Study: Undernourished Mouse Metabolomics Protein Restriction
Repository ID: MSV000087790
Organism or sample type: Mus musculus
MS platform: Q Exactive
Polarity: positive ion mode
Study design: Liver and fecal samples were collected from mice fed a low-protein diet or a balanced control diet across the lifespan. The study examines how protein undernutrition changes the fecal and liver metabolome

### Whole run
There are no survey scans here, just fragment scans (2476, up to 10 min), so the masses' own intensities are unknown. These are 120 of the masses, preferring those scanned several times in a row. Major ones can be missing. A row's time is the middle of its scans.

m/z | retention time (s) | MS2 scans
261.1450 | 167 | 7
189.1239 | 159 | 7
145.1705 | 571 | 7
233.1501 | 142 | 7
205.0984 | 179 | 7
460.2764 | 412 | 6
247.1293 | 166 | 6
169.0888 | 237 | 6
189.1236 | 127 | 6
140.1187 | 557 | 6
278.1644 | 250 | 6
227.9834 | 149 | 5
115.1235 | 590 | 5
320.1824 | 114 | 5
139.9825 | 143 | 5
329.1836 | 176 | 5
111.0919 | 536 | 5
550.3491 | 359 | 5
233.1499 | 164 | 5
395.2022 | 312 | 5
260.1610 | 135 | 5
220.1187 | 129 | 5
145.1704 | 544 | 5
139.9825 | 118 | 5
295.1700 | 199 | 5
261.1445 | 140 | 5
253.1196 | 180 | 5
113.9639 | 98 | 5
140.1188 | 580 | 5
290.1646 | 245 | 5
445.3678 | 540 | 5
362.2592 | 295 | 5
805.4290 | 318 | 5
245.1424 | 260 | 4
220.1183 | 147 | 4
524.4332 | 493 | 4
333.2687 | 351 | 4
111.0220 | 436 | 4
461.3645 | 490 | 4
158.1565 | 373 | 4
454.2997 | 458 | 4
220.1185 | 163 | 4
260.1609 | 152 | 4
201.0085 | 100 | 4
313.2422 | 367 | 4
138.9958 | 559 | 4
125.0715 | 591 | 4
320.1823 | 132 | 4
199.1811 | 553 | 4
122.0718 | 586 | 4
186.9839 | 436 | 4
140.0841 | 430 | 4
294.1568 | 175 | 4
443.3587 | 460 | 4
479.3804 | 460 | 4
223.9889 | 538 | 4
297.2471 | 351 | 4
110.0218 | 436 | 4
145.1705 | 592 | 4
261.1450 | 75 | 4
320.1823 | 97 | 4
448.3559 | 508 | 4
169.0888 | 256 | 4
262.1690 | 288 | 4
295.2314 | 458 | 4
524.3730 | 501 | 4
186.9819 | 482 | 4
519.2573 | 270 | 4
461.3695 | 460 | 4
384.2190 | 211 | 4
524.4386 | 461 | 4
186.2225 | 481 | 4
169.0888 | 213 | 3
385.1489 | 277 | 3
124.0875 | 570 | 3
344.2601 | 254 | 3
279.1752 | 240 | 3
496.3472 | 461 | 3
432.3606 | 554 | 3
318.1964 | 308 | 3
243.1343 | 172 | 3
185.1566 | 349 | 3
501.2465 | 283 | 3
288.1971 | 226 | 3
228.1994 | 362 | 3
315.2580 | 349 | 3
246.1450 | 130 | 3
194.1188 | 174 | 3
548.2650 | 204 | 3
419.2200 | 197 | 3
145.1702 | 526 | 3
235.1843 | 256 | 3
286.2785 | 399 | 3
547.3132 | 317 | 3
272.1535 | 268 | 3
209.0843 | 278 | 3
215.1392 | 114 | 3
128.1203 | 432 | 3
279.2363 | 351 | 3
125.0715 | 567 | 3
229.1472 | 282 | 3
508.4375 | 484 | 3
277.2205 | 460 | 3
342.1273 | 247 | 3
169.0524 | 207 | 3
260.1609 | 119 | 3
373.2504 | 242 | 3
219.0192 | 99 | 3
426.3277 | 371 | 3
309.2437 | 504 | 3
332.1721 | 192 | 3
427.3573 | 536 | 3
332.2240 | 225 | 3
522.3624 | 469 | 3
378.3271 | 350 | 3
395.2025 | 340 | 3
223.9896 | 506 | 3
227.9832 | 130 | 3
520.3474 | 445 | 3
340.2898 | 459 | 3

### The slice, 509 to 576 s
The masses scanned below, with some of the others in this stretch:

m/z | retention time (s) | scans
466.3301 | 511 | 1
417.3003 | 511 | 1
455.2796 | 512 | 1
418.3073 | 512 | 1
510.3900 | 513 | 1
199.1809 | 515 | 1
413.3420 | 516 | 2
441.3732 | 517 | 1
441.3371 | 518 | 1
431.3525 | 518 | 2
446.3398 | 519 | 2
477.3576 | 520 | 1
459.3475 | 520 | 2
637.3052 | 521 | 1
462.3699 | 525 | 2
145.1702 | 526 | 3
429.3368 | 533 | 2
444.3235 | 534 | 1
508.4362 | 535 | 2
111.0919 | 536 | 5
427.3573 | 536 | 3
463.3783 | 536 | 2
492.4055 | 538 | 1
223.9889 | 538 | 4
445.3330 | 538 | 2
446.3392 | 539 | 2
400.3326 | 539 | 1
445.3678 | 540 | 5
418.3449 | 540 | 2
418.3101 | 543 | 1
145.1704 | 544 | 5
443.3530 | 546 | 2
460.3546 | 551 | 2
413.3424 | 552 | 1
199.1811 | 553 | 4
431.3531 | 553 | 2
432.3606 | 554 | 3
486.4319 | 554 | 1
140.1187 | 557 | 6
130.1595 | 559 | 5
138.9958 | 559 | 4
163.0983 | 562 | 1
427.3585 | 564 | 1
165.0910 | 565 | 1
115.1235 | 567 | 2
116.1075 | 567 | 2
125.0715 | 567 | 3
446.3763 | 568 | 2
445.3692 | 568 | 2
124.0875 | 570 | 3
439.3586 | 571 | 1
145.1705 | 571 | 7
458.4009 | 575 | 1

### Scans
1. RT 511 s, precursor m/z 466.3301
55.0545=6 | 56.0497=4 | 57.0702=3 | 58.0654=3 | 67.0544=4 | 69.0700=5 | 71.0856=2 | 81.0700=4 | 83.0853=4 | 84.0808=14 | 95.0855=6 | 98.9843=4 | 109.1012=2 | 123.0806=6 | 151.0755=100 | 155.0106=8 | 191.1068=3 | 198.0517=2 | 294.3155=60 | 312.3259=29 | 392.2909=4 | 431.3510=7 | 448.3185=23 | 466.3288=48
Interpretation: A weak lead: LPE O-18:1, C23H48NO6P, [M+H]+.
Fragment ions:
- 466.3288: precursor
- 448.3185: C23H47NO5P+ (loss of H2O)
- 392.2909: C20H43NO4P+ (loss of C3H6O2)
- 312.3259: C20H42NO+
- 294.3155: C20H40N+
- 155.0106: C3H8O5P+
- 151.0755: C9H11O2+
- 123.0806: C8H11O+
- 98.9843: H4O4P+
- 95.0855: C7H11+
- 84.0808: C5H10N+
- 69.0700: C5H9+
- 55.0545: C4H7+

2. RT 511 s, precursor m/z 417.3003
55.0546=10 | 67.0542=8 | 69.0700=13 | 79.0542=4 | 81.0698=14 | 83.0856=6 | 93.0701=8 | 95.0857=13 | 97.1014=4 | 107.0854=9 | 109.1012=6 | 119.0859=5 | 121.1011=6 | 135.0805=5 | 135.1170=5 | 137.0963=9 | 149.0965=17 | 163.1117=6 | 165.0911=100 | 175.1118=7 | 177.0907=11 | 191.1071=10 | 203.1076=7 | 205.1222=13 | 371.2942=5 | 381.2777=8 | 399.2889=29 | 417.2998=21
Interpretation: Ion formula C26H41O4+; adduct and structure open. Likely class: Prenol lipids.
Fragment ions:
- 417.2998: precursor
- 399.2889: C26H39O3+ (loss of H2O)
- 381.2777: C26H37O2+ (loss of 2 H2O)
- 371.2942: C25H39O2+ (loss of CH2O2)
- 205.1222: C13H17O2+
- 203.1076: C13H15O2+
- 191.1071: C12H15O2+
- 177.0907: C11H13O2+
- 175.1118: C12H15O+
- 165.0911: C10H13O2+
- 163.1117: C11H15O+
- 149.0965: C10H13O+
- 137.0963: C9H13O+
- 135.1170: C10H15+
- 135.0805: C9H11O+
- 121.1011: C9H13+
- 119.0859: C9H11+
- 109.1012: C8H13+
- 107.0854: C8H11+
- 97.1014: C7H13+
- 95.0857: C7H11+
- 93.0701: C7H9+
- 83.0856: C6H11+
- 81.0698: C6H9+
- 79.0542: C6H7+
- 69.0700: C5H9+
- 67.0542: C5H7+
- 55.0546: C4H7+

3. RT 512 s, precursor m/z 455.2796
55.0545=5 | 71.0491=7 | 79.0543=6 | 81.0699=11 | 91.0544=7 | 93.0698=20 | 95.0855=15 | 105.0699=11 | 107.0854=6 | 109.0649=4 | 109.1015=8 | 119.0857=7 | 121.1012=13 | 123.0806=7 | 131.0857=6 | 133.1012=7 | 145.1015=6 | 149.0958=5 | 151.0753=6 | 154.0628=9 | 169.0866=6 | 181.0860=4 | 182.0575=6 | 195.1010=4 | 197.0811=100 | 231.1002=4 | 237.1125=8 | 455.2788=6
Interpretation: Formula candidates: C28H39O5+, score 0.58. Under C28H39O5+: assigned ions: 237.1125 C13H17O4+, 231.1002 C14H15O3+, 197.0811 C10H13O4+, 195.1010 C11H15O3+, 181.0860 C10H13O3+, 169.0866 C9H13O3+, 151.0753 C9H11O2+, 149.0958 C10H13O+, 145.1015 C11H13+, 133.1012 C10H13+, 131.0857 C10H11+, 123.0806 C8H11O+, 121.1012 C9H13+, 119.0857 C9H11+, 109.1015 C8H13+, 109.0649 C7H9O+, 107.0854 C8H11+, 105.0699 C8H9+, 95.0855 C7H11+, 93.0698 C7H9+, 91.0544 C7H7+, 81.0699 C6H9+, 79.0543 C6H7+, 71.0491 C4H7O+, 55.0545 C4H7+.

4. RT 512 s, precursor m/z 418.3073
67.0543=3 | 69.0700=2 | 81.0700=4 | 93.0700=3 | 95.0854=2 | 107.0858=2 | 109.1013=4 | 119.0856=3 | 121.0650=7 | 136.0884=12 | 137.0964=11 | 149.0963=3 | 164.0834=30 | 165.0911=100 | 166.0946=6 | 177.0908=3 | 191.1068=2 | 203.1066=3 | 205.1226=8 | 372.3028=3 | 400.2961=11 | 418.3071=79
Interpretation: Tentative composition C26H41O4+. What was isolated is the M+1 isotope of that ion.

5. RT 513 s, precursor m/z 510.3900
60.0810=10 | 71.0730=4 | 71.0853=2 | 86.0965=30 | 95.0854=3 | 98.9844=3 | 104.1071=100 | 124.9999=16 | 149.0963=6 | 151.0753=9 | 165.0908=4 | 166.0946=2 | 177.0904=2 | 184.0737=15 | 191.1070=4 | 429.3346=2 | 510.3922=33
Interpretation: Ion C26H57NO6P+, likely [M+H]+ of C26H56NO6P; structure open. Likely class: Glycerophospholipids.
Fragment ions:
- 510.3922: precursor
- 184.0737: C5H15NO4P+
- 151.0753: C9H11O2+
- 149.0963: C10H13O+
- 124.9999: C2H6O4P+
- 104.1071: C5H14NO+
- 86.0965: C5H12N+
- 60.0810: C3H10N+

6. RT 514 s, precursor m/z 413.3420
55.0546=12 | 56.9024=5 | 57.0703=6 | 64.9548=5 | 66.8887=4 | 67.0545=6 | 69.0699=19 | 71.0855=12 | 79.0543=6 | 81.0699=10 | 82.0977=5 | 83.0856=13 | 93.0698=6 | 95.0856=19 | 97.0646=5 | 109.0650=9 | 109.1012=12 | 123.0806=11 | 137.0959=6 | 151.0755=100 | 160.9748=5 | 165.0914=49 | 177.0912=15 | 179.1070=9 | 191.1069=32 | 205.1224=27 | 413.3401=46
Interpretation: [M+H]+ of C28H44O2; a weak lead is CC(C)=CCCC(C)CCCC(C)=CCCC1(C)CCc2cc(O)c(C)c(C)c2O1 or something close to it. Likely class: Prenol lipids.
Possible structures for C28H44O2 [M+H]+ (probability):
- CC(C)=CCCC(C)CCCC(C)=CCCC1(C)CCc2cc(O)c(C)c(C)c2O1 0.37
- CC(=CCCC1(C)CCc2c(C)c(O)cc(C)c2O1)CCC=C(C)CCCC(C)C 0.20
- C=CC(C(C)CCC=C(C)CCCC(C)C)C1(C)CCc2c(C)c(O)cc(C)c2O1 0.03
- not listed 0.40
Fragment ions:
- 413.3401: precursor
- 205.1224: C13H17O2+
- 191.1069: C12H15O2+
- 179.1070: C11H15O2+
- 177.0912: C11H13O2+
- 165.0914: C10H13O2+
- 151.0755: C9H11O2+
- 137.0959: C9H13O+
- 123.0806: C8H11O+
- 109.1012: C8H13+
- 109.0650: C7H9O+
- 97.0646: C6H9O+
- 95.0856: C7H11+
- 93.0698: C7H9+
- 83.0856: C6H11+
- 81.0699: C6H9+
- 79.0543: C6H7+
- 71.0855: C5H11+
- 69.0699: C5H9+
- 67.0545: C5H7+
- 57.0703: C4H9+
- 55.0546: C4H7+

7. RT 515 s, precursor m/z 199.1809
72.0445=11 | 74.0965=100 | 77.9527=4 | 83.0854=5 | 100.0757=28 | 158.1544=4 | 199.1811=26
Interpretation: Ion C11H23N2O+, likely [M+H]+ of C11H22N2O; structure open. Likely class: Organic carbonic acids and derivatives.
Possible structures for C11H22N2O [M+H]+ (probability):
- 3-cyclohexyl-1,1-diethylurea, CCN(CC)C(=O)NC1CCCCC1 0.20
- not listed 0.80
Fragment ions:
- 199.1811: precursor
- 158.1544: C9H20NO+ (loss of C2H3N)
- 100.0757: C5H10NO+ (loss of C6H13N)
- 83.0854: C6H11+
- 74.0965: C4H12N+
- 72.0445: C3H6NO+

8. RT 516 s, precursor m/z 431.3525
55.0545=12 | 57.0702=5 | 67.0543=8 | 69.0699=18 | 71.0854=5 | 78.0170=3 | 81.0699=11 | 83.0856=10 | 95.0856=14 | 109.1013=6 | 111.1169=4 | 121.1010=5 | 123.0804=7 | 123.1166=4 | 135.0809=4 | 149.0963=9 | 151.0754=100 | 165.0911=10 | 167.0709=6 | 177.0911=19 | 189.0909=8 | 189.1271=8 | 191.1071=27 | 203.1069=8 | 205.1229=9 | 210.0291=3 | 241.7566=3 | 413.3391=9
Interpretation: Ion formula C28H47O3+; adduct and structure open. Likely class: Prenol lipids.
Fragment ions:
- 413.3391: C28H45O2+ (loss of H2O)
- 205.1229: C13H17O2+
- 203.1069: C13H15O2+
- 191.1071: C12H15O2+
- 189.1271: C13H17O+
- 189.0909: C12H13O2+
- 177.0911: C11H13O2+
- 167.0709: C9H11O3+
- 165.0911: C10H13O2+
- 151.0754: C9H11O2+
- 149.0963: C10H13O+
- 123.0804: C8H11O+
- 121.1010: C9H13+
- 109.1013: C8H13+
- 95.0856: C7H11+
- 83.0856: C6H11+
- 81.0699: C6H9+
- 71.0854: C5H11+
- 69.0699: C5H9+
- 67.0543: C5H7+
- 57.0702: C4H9+
- 55.0545: C4H7+

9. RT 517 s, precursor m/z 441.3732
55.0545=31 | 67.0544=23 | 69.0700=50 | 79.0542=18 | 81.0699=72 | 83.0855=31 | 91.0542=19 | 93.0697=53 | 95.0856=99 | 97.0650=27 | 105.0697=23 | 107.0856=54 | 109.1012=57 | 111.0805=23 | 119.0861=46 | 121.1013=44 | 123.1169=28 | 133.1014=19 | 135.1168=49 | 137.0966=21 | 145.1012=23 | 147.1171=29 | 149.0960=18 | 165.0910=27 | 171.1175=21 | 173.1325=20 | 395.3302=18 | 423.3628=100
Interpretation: Ion formula C30H49O2+; adduct and structure open. Likely class: Steroids and steroid derivatives.
Fragment ions:
- 423.3628: C30H47O+ (loss of H2O)
- 395.3302: C28H43O+ (loss of C2H6O)
- 173.1325: C13H17+
- 171.1175: C13H15+
- 165.0910: C10H13O2+
- 149.0960: C10H13O+
- 147.1171: C11H15+
- 145.1012: C11H13+
- 137.0966: C9H13O+
- 135.1168: C10H15+
- 133.1014: C10H13+
- 123.1169: C9H15+
- 121.1013: C9H13+
- 119.0861: C9H11+
- 111.0805: C7H11O+
- 109.1012: C8H13+
- 107.0856: C8H11+
- 105.0697: C8H9+
- 97.0650: C6H9O+
- 95.0856: C7H11+
- 93.0697: C7H9+
- 91.0542: C7H7+
- 83.0855: C6H11+
- 81.0699: C6H9+
- 79.0542: C6H7+
- 69.0700: C5H9+
- 67.0544: C5H7+
- 55.0545: C4H7+

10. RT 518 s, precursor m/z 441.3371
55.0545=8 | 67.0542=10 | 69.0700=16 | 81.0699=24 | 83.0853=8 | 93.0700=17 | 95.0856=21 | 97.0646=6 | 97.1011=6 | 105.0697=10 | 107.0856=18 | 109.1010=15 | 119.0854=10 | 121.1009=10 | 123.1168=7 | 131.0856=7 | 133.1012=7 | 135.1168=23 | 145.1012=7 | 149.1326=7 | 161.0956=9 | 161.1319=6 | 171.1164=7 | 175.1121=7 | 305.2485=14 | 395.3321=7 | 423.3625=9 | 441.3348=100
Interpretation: Ion formula C29H45O3+; adduct and structure open. Likely class: Steroids and steroid derivatives.
Fragment ions:
- 441.3348: precursor
- 395.3321: C28H43O+ (loss of CH2O2)
- 305.2485: C20H33O2+
- 175.1121: C12H15O+
- 171.1164: C13H15+
- 161.1319: C12H17+
- 161.0956: C11H13O+
- 149.1326: C11H17+
- 145.1012: C11H13+
- 135.1168: C10H15+
- 133.1012: C10H13+
- 131.0856: C10H11+
- 123.1168: C9H15+
- 121.1009: C9H13+
- 119.0854: C9H11+
- 109.1010: C8H13+
- 107.0856: C8H11+
- 105.0697: C8H9+
- 97.1011: C7H13+
- 97.0646: C6H9O+
- 95.0856: C7H11+
- 93.0700: C7H9+
- 83.0853: C6H11+
- 81.0699: C6H9+
- 69.0700: C5H9+
- 67.0542: C5H7+
- 55.0545: C4H7+

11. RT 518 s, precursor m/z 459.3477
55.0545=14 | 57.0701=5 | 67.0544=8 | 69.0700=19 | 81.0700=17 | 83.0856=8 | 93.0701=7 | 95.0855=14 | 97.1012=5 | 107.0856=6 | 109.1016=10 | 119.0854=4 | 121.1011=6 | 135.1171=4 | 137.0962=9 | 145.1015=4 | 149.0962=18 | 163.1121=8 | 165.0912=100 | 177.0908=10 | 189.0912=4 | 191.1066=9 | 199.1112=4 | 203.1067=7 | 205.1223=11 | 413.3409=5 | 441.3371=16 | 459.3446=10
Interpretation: Ion C29H47O4+, likely [M+H]+ of C29H46O4; structure open. Likely class: Prenol lipids.
Possible structures for C29H46O4 [M+H]+ (probability):
- CC(=CCCC(C)CCCC(C)CCCC1(C)CCc2c(C)c(O)c(C)c(C)c2O1)C(=O)O (in silico) 0.14
- Cc1c(C)c2c(c(C=O)c1O)CCC(C)(C(=O)CCC(C)CCCC(C)CCCC(C)C)O2 0.10
- not listed 0.76
Fragment ions:
- 459.3446: precursor
- 441.3371: C29H45O3+ (loss of H2O)
- 413.3409: C28H45O2+ (loss of CH2O2)
- 205.1223: C13H17O2+
- 203.1067: C13H15O2+
- 191.1066: C12H15O2+
- 177.0908: C11H13O2+
- 165.0912: C10H13O2+
- 163.1121: C11H15O+
- 149.0962: C10H13O+
- 137.0962: C9H13O+
- 121.1011: C9H13+
- 109.1016: C8H13+
- 107.0856: C8H11+
- 97.1012: C7H13+
- 95.0855: C7H11+
- 93.0701: C7H9+
- 83.0856: C6H11+
- 81.0700: C6H9+
- 69.0700: C5H9+
- 67.0544: C5H7+
- 57.0701: C4H9+
- 55.0545: C4H7+

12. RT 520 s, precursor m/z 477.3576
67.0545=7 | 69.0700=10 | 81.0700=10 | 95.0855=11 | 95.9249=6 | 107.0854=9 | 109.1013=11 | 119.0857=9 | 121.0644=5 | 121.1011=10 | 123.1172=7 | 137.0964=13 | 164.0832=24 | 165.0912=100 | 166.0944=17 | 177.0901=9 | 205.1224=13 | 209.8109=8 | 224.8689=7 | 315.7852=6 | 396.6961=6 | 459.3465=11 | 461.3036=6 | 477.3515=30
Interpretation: Tentative composition C29H49O5+. Likely class: Prenol lipids.
Fragment ions:
- 459.3465: C29H47O4+ (loss of H2O)
- 205.1224: C13H17O2+
- 177.0901: C11H13O2+
- 165.0912: C10H13O2+
- 137.0964: C9H13O+
- 123.1172: C9H15+
- 121.1011: C9H13+
- 121.0644: C8H9O+
- 119.0857: C9H11+
- 109.1013: C8H13+
- 107.0854: C8H11+
- 95.0855: C7H11+
- 81.0700: C6H9+
- 69.0700: C5H9+
- 67.0545: C5H7+

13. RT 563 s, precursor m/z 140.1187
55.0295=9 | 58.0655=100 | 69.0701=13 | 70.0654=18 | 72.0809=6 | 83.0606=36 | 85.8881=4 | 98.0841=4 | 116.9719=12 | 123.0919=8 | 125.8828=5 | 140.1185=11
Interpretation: Ion C7H14N3+, likely [M+H]+ of C7H13N3; structure open.
Possible structures for C7H13N3 [M+H]+ (probability):
- Triazabicyclodecene, C1CN=C2NCCCN2C1 0.23
- not listed 0.77
Fragment ions:
- 140.1185: precursor
- 123.0919: C7H11N2+ (loss of NH3)
- 83.0606: C4H7N2+ (loss of C3H7N)
- 72.0809: C4H10N+ (loss of C3H4N2)
- 70.0654: C4H8N+ (loss of C3H6N2)
- 69.0701: C5H9+ (loss of C2H5N3)
- 58.0655: C3H8N+ (loss of C4H6N2)
- 55.0295: C2H3N2+ (loss of C5H11N)

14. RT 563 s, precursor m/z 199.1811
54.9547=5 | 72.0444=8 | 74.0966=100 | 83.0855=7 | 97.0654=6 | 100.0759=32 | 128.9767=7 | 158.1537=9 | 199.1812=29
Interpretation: Ion C11H23N2O+, likely [M+H]+ of C11H22N2O; structure open. Likely class: Organic carbonic acids and derivatives.
Possible structures for C11H22N2O [M+H]+ (probability):
- 3-cyclohexyl-1,1-diethylurea, CCN(CC)C(=O)NC1CCCCC1 0.20
- not listed 0.80
Fragment ions:
- 199.1812: precursor
- 158.1537: C9H20NO+ (loss of C2H3N)
- 100.0759: C5H10NO+ (loss of C6H13N)
- 97.0654: C6H9O+
- 83.0855: C6H11+
- 74.0966: C4H12N+
- 72.0444: C3H6NO+

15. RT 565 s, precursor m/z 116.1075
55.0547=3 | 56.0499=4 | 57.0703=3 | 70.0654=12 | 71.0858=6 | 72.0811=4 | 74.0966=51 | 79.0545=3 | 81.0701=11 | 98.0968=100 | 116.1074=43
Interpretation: Ion formula C6H14NO+; adduct and structure open.
Fragment ions:
- 116.1074: precursor
- 98.0968: C6H12N+ (loss of H2O)
- 81.0701: C6H9+ (loss of H2O + NH3)
- 74.0966: C4H12N+ (loss of C2H2O)
- 72.0811: C4H10N+ (loss of C2H4O)
- 71.0858: C5H11+ (loss of CH3NO)
- 70.0654: C4H8N+ (loss of C2H6O)

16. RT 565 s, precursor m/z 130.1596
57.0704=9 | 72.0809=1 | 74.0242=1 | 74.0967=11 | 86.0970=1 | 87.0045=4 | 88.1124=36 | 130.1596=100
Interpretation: Ion formula C8H20N+; adduct and structure open. Likely class: Organonitrogen compounds.
Fragment ions:
- 130.1596: precursor
- 88.1124: C5H14N+ (loss of C3H6)
- 74.0967: C4H12N+ (loss of C4H8)
- 57.0704: C4H9+ (loss of C4H11N)

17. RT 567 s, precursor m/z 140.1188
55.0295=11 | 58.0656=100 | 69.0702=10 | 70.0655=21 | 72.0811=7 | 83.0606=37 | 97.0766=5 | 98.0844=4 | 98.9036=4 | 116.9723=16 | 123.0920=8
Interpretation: Ion C7H14N3+, likely [M+H]+ of C7H13N3; structure open.
Possible structures for C7H13N3 [M+H]+ (probability):
- Triazabicyclodecene, C1CN=C2NCCCN2C1 0.23
- not listed 0.77
Fragment ions:
- 123.0920: C7H11N2+ (loss of NH3)
- 97.0766: C5H9N2+ (loss of C2H5N)
- 83.0606: C4H7N2+ (loss of C3H7N)
- 72.0811: C4H10N+ (loss of C3H4N2)
- 70.0655: C4H8N+ (loss of C3H6N2)
- 69.0702: C5H9+ (loss of C2H5N3)
- 58.0656: C3H8N+ (loss of C4H6N2)
- 55.0295: C2H3N2+ (loss of C5H11N)

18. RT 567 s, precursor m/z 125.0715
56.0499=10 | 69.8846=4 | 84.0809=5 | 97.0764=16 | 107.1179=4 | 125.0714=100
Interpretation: Ion C6H9N2O+, likely [M+H]+ of C6H8N2O; structure open.
Possible structures for C6H8N2O [M+H]+ (probability):
- 4-ethyl-5-methylimidazol-2-one, CCC1=NC(=O)N=C1C 0.05
- 1-ethenyl-3-methylimidazol-2-one, C=Cn1ccn(C)c1=O 0.05
- not listed 0.90
Fragment ions:
- 125.0714: precursor
- 97.0764: C5H9N2+ (loss of CO)
- 56.0499: C3H6N+ (loss of C3H3NO)

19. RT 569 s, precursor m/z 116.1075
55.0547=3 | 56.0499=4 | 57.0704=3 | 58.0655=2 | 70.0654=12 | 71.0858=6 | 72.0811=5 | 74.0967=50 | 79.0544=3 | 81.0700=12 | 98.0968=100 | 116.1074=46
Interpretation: Ion formula C6H14NO+; adduct and structure open.
Fragment ions:
- 116.1074: precursor
- 98.0968: C6H12N+ (loss of H2O)
- 81.0700: C6H9+ (loss of H2O + NH3)
- 74.0967: C4H12N+ (loss of C2H2O)
- 72.0811: C4H10N+ (loss of C2H4O)
- 71.0858: C5H11+ (loss of CH3NO)
- 70.0654: C4H8N+ (loss of C2H6O)

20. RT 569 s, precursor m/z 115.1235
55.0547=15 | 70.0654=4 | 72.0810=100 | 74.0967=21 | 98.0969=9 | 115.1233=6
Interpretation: Ion C6H15N2+, likely [M+H]+ of C6H14N2; structure open.
Fragment ions:
- 115.1233: precursor
- 98.0969: C6H12N+ (loss of NH3)
- 74.0967: C4H12N+ (loss of C2H3N)
- 72.0810: C4H10N+ (loss of C2H5N)
- 70.0654: C4H8N+ (loss of C2H7N)
- 55.0547: C4H7+ (loss of C2H8N2)

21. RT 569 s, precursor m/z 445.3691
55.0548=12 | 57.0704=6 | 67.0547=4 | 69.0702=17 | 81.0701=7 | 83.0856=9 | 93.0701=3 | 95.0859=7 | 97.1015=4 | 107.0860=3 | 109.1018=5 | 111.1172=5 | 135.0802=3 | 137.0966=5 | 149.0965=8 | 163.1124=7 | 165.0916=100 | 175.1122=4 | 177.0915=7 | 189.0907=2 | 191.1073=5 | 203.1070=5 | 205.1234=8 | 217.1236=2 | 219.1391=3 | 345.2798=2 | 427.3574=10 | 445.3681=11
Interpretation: Ion formula C29H49O3+; adduct and structure open. Likely class: Prenol lipids.
Fragment ions:
- 445.3681: precursor
- 427.3574: C29H47O2+ (loss of H2O)
- 205.1234: C13H17O2+
- 203.1070: C13H15O2+
- 191.1073: C12H15O2+
- 177.0915: C11H13O2+
- 165.0916: C10H13O2+
- 163.1124: C11H15O+
- 149.0965: C10H13O+
- 137.0966: C9H13O+
- 111.1172: C8H15+
- 109.1018: C8H13+
- 97.1015: C7H13+
- 95.0859: C7H11+
- 83.0856: C6H11+
- 81.0701: C6H9+
- 69.0702: C5H9+
- 57.0704: C4H9+
- 55.0548: C4H7+

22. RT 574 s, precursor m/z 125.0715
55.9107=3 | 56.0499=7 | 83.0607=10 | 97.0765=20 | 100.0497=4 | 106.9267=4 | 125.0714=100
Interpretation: Ion C6H9N2O+, likely [M+H]+ of C6H8N2O; structure open.
Fragment ions:
- 125.0714: precursor
- 97.0765: C5H9N2+ (loss of CO)
- 83.0607: C4H7N2+ (loss of C2H2O)
- 56.0499: C3H6N+ (loss of C3H3NO)

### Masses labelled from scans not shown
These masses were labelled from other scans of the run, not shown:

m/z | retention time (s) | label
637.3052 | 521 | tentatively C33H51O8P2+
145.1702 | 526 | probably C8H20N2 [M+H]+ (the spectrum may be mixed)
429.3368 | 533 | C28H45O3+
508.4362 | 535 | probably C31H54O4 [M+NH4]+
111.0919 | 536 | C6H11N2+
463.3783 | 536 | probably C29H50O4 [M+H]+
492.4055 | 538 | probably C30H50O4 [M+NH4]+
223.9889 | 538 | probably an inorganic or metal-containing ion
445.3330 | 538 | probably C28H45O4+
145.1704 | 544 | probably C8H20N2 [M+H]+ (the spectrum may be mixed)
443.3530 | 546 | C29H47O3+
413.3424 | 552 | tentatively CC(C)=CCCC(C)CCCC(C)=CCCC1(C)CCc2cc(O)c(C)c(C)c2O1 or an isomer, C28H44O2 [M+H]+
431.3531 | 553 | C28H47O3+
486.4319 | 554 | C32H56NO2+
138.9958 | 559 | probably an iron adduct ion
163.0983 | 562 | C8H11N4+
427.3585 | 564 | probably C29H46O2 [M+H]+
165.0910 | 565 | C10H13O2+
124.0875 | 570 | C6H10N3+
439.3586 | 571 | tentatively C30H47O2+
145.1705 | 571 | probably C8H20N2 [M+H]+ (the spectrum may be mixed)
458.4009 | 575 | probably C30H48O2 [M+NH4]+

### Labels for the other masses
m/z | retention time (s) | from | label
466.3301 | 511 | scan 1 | tentatively LPE O-18:1, C23H48NO6P [M+H]+
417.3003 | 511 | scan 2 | C26H41O4+
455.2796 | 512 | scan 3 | unknown
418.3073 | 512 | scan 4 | perhaps an isotope peak of C26H41O4+
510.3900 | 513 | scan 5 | probably C26H56NO6P [M+H]+
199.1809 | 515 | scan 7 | probably C11H22N2O [M+H]+
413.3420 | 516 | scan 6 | tentatively CC(C)=CCCC(C)CCCC(C)=CCCC1(C)CCc2cc(O)c(C)c(C)c2O1 or an isomer, C28H44O2 [M+H]+
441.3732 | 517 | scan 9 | C30H49O2+
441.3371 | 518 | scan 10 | C29H45O3+
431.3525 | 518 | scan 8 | C28H47O3+
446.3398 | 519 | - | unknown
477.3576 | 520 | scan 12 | tentatively C29H49O5+
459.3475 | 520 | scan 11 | probably C29H46O4 [M+H]+
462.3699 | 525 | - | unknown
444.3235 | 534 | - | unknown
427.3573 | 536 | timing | probably [M+H-2H2O]+ of the molecule that gives 463.3783 (C29H50O4)
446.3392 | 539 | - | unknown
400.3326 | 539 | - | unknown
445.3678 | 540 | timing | probably [M+H-H2O]+ of the molecule that gives 463.3783 (C29H50O4)
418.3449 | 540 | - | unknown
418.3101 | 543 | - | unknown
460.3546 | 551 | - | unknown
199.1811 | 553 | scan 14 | probably C11H22N2O [M+H]+
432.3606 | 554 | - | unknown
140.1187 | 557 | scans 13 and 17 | probably C7H13N3 [M+H]+
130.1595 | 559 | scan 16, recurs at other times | C8H20N+ (perhaps background, or a peak's tail)
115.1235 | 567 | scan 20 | probably C6H14N2 [M+H]+
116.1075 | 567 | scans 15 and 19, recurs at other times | C6H14NO+ (perhaps background, or a peak's tail)
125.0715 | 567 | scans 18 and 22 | probably C6H8N2O [M+H]+
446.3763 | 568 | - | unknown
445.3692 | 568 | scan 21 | C29H49O3+

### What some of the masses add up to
- At 536 s, 3 masses probably come from one molecule, C29H50O4: 463.3783 [M+H]+, 445.3678 [M+H-H2O]+ and 427.3573 [M+H-2H2O]+.